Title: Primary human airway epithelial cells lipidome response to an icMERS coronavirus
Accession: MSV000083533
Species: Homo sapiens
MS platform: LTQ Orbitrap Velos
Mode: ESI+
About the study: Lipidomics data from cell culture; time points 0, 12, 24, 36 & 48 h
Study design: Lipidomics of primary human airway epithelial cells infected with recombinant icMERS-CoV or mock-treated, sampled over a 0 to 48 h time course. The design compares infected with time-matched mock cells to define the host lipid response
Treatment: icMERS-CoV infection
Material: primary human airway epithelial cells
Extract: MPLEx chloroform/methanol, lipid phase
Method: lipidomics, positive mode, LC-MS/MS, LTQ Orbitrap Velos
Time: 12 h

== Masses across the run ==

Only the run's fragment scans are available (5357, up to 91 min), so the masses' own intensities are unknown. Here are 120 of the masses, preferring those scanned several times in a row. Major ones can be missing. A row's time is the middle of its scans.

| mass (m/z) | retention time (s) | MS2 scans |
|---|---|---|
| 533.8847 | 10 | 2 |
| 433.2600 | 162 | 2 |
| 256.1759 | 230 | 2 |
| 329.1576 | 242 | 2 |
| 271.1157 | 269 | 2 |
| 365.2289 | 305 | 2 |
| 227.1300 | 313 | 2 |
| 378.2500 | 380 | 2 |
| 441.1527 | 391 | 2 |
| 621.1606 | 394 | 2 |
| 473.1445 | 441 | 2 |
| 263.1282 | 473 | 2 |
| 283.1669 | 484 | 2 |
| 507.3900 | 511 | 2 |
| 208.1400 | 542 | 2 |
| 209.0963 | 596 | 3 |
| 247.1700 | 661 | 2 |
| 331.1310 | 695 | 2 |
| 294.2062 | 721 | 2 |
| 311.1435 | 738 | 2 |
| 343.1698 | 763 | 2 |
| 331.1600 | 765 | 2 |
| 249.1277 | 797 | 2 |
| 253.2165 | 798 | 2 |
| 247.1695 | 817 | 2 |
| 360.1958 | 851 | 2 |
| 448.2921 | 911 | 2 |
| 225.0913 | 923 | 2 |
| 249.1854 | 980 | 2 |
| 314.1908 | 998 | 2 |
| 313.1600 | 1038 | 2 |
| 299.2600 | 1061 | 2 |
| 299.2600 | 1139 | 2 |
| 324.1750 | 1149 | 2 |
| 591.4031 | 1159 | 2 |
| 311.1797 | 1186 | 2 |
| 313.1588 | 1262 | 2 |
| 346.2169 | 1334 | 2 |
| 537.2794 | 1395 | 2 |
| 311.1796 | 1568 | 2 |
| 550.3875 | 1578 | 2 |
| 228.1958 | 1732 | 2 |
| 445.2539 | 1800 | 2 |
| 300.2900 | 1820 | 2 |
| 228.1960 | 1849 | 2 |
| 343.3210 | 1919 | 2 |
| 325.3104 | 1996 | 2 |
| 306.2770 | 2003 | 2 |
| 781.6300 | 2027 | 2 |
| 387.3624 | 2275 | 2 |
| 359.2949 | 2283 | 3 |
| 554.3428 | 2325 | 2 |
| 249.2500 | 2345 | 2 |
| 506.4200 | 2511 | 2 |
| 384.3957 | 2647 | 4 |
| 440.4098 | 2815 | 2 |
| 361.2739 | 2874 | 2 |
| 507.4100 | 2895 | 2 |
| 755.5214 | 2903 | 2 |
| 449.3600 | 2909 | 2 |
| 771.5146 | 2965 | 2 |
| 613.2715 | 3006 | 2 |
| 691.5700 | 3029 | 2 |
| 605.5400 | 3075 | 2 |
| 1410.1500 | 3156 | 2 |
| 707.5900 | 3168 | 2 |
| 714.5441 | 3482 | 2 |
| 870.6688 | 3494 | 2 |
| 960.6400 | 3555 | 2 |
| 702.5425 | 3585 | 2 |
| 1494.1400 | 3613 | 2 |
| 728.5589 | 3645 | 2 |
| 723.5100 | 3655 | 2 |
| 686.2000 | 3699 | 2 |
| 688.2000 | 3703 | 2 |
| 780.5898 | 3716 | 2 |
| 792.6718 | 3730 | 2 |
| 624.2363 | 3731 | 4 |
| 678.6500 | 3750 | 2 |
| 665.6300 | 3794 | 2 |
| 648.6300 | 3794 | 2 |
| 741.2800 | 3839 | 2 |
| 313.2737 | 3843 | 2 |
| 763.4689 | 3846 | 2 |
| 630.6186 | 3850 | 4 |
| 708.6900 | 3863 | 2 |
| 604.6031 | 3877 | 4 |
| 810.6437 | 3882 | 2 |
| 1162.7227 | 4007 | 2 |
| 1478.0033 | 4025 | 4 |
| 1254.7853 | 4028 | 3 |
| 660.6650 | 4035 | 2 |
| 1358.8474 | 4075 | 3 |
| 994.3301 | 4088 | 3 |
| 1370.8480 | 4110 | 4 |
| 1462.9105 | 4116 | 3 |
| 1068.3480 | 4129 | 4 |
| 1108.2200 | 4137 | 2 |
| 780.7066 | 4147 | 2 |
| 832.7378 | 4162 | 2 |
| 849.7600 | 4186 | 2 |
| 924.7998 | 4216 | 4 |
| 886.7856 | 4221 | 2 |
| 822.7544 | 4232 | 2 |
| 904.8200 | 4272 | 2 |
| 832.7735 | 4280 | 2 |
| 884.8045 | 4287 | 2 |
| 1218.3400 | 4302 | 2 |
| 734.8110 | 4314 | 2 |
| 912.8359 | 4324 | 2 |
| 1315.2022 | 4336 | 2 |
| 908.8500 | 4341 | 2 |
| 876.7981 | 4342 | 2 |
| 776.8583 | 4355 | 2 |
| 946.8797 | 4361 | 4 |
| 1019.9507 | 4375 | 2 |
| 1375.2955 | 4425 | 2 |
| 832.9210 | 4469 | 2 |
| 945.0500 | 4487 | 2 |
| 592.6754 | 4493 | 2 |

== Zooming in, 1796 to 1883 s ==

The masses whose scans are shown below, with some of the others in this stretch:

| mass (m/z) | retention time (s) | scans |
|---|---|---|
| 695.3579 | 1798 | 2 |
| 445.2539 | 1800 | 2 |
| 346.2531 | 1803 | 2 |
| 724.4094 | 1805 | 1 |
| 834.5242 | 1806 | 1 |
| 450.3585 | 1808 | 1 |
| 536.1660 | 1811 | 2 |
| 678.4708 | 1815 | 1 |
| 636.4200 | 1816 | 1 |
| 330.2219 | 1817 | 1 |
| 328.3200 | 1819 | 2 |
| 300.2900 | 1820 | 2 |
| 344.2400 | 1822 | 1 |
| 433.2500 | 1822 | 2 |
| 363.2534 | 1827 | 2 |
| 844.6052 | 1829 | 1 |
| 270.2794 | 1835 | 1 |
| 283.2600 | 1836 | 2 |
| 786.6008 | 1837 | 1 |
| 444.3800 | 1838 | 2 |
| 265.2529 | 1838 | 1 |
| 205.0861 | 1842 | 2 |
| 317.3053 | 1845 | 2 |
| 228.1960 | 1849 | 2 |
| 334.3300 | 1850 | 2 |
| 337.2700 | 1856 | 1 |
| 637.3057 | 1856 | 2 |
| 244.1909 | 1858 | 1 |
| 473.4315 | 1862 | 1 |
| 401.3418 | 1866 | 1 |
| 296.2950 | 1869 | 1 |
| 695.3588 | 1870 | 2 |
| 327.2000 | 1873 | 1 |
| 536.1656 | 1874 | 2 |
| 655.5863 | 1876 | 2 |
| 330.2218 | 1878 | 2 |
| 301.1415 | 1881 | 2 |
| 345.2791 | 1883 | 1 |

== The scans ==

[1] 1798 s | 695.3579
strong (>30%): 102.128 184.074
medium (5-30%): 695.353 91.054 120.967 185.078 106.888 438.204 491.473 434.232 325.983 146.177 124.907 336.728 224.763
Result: Fragments with one fitting formula: 102.128 C6H16N+, 91.054 C7H7+.

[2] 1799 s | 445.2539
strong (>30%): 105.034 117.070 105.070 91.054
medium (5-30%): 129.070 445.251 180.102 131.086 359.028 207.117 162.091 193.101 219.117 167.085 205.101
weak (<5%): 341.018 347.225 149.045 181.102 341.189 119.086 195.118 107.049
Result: Fragments with one fitting formula: 131.086 C10H11+, 129.070 C10H9+, 117.070 C9H9+, 105.070 C8H9+, 91.054 C7H7+. Often a marker: 91.054 (benzyl or tropylium); isomers are possible. Ranked ion formulas (unconfirmed): C21H37N2O8+, score 0.34.

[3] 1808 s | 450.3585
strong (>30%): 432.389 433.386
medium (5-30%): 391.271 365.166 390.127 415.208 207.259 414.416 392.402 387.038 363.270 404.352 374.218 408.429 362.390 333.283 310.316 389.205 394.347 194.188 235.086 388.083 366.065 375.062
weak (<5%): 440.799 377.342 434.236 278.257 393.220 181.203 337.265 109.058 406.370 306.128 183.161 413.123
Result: Ion formula probably C27H48NO4+. Much of the strong signal is not assigned to this ion.

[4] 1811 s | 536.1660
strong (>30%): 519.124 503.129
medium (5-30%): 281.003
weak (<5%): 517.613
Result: Reads as siloxane background ion. A better scan would help confirm this. Confidence 0.93.

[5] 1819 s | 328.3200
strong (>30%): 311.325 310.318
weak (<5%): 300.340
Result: Composition C20H42NO2+; not identified further. A better scan would help confirm this. Much of the strong signal is not assigned to this ion.

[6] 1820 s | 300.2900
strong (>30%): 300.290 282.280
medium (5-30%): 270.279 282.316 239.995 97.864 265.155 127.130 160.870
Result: Tentatively the lipid SPB 18:1;O2 (C18H37NO2, [M+H]+). Confidence 0.52.
Fragment ions:
270.279 = C17H36NO+ loss of CH2O
282.280 = C18H36NO+ loss of H2O
300.290 = precursor

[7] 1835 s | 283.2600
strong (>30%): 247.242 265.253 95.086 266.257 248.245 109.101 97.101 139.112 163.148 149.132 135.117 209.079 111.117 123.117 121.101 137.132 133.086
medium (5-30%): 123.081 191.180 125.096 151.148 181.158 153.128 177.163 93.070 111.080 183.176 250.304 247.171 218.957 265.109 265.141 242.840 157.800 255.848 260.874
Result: Not annotated.

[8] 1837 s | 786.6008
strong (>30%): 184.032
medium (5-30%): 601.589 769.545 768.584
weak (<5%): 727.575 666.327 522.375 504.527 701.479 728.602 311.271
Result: Composition C44H85NO8P+; not identified further. Confidence 0.92. Likely class: Glycerophospholipids.

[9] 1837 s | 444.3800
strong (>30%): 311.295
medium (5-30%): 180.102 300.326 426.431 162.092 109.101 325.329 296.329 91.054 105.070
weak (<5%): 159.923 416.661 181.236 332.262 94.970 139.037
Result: Ranked ion formulas (unconfirmed): C24H50N3O4+, score 0.58. Top candidate: [M+H]+ of C24H49N3O4. Under C24H50N3O4+: assigned ions: 311.295 C20H39O2+, 300.326 C19H42NO+, 180.102 C10H14NO2+, 162.092 C10H12NO+, 109.101 C8H13+, 105.070 C8H9+, 91.054 C7H7+.

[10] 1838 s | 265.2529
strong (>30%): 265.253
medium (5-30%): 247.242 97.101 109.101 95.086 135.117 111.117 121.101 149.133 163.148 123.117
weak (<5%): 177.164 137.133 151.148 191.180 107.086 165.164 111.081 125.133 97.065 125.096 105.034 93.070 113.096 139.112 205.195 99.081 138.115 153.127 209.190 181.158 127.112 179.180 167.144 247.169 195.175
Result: Composition C18H33O+; not identified further. Confidence 1.00. Likely class: Fatty Acyls.
Fragment ions:
93.070 = C7H9+ loss of C11H24O
95.086 = C7H11+ loss of C11H22O
97.065 = C6H9O+ loss of C12H24
97.101 = C7H13+ loss of C11H20O
107.086 = C8H11+ loss of C10H22O
109.101 = C8H13+ loss of C10H20O
111.081 = C7H11O+ loss of C11H22
111.117 = C8H15+ loss of C10H18O
113.096 = C7H13O+ loss of C11H20
121.101 = C9H13+ loss of C9H20O
123.117 = C9H15+ loss of C9H18O
125.096 = C8H13O+ loss of C10H20
125.133 = C9H17+ loss of C9H16O
135.117 = C10H15+ loss of C8H18O
137.133 = C10H17+ loss of C8H16O
139.112 = C9H15O+ loss of C9H18
149.133 = C11H17+ loss of C7H16O
151.148 = C11H19+ loss of C7H14O
163.148 = C12H19+ loss of C6H14O
165.164 = C12H21+ loss of C6H12O
177.164 = C13H21+ loss of C5H12O
191.180 = C14H23+ loss of C4H10O
205.195 = C15H25+ loss of C3H8O
247.242 = C18H31+ loss of H2O
265.253 = precursor

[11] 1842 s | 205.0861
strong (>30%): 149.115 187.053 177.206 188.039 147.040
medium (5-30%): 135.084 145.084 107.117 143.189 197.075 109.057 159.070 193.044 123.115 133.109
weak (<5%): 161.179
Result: Composition C12H13O3+; not identified further. A better scan would help confirm this. Much of the strong signal is not assigned to this ion.

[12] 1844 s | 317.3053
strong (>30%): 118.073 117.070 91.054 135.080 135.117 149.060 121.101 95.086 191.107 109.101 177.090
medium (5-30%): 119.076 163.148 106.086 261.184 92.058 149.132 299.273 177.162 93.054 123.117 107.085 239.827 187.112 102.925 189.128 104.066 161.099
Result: Ion formula probably C19H41O3+.

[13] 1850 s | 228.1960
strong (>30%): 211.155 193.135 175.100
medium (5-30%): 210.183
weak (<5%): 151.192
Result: Composition C13H26NO2+; not identified further. A better scan would help confirm this.

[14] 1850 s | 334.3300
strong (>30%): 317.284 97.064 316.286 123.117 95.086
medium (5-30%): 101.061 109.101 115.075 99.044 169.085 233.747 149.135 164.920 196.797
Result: Fragments with one fitting formula: 123.117 C9H15+, 109.101 C8H13+, 101.061 C5H9O2+, 95.086 C7H11+.

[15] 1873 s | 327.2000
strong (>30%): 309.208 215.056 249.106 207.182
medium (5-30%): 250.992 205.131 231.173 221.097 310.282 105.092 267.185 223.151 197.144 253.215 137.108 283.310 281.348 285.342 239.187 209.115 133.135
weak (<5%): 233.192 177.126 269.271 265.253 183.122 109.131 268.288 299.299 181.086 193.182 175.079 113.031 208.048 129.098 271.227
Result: Fragments with one fitting formula: 105.092 C5H13O2+.

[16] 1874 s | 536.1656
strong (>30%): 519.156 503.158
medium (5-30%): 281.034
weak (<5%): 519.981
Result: Reads as siloxane background ion. A better scan would help confirm this. Confidence 0.93.

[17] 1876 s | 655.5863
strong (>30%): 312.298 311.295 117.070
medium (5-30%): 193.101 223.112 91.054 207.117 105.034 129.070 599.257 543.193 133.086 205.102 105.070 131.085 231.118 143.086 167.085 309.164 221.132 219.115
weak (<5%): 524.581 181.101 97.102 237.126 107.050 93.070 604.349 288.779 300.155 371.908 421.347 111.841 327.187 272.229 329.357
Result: Fragments with one fitting formula: 143.086 C11H11+, 131.085 C10H11+, 129.070 C10H9+, 117.070 C9H9+, 105.070 C8H9+, 91.054 C7H7+. Often a marker: 91.054 (benzyl or tropylium); isomers are possible.

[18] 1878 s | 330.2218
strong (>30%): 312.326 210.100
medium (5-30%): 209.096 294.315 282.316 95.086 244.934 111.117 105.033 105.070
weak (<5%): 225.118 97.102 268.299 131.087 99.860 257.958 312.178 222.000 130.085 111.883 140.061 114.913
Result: Fragments with one fitting formula: 111.117 C8H15+, 105.070 C8H9+, 95.086 C7H11+.

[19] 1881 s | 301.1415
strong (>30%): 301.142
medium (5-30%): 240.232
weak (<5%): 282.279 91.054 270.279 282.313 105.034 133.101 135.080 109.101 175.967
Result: Ion formula probably C16H22NaO4+. A better scan would help confirm this.

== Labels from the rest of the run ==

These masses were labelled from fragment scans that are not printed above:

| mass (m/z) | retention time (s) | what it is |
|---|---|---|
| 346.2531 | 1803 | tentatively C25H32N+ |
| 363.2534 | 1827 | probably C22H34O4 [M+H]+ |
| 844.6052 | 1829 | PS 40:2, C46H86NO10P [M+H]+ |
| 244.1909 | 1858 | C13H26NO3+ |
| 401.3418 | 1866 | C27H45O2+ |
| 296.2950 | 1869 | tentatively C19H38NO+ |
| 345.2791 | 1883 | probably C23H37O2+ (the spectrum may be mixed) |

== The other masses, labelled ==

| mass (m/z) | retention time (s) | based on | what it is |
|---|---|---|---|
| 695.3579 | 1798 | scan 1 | unknown |
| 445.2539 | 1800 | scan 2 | unknown |
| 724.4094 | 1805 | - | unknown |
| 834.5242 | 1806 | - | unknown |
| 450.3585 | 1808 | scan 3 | tentatively C27H48NO4+ (the spectrum may be mixed) |
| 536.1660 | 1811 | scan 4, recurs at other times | probably a siloxane background ion (perhaps background, or a peak's tail) |
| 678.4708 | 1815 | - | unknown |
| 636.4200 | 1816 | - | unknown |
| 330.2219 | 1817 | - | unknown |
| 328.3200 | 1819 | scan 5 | probably C20H42NO2+ (the spectrum may be mixed) |
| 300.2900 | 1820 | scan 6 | tentatively SPB 18:1;O2, C18H37NO2 [M+H]+ |
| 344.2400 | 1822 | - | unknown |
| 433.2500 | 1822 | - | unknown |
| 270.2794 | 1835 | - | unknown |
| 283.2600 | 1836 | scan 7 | unknown |
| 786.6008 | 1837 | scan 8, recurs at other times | C44H85NO8P+ (perhaps background, or a peak's tail) |
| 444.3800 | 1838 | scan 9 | unknown |
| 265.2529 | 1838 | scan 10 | C18H33O+ |
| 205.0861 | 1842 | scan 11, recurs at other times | probably C12H13O3+ (the spectrum may be mixed) (perhaps background, or a peak's tail) |
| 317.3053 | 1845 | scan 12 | tentatively C19H41O3+ |
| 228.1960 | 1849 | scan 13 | probably C13H26NO2+ |
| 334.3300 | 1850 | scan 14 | unknown |
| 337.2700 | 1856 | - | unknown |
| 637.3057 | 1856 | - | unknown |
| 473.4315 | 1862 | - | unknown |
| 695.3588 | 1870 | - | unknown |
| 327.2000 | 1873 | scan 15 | unknown |
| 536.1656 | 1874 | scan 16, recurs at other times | probably a siloxane background ion (perhaps background, or a peak's tail) |
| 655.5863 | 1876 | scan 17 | unknown |
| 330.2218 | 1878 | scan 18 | unknown |
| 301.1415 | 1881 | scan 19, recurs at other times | tentatively C16H22NaO4+ (perhaps background, or a peak's tail) |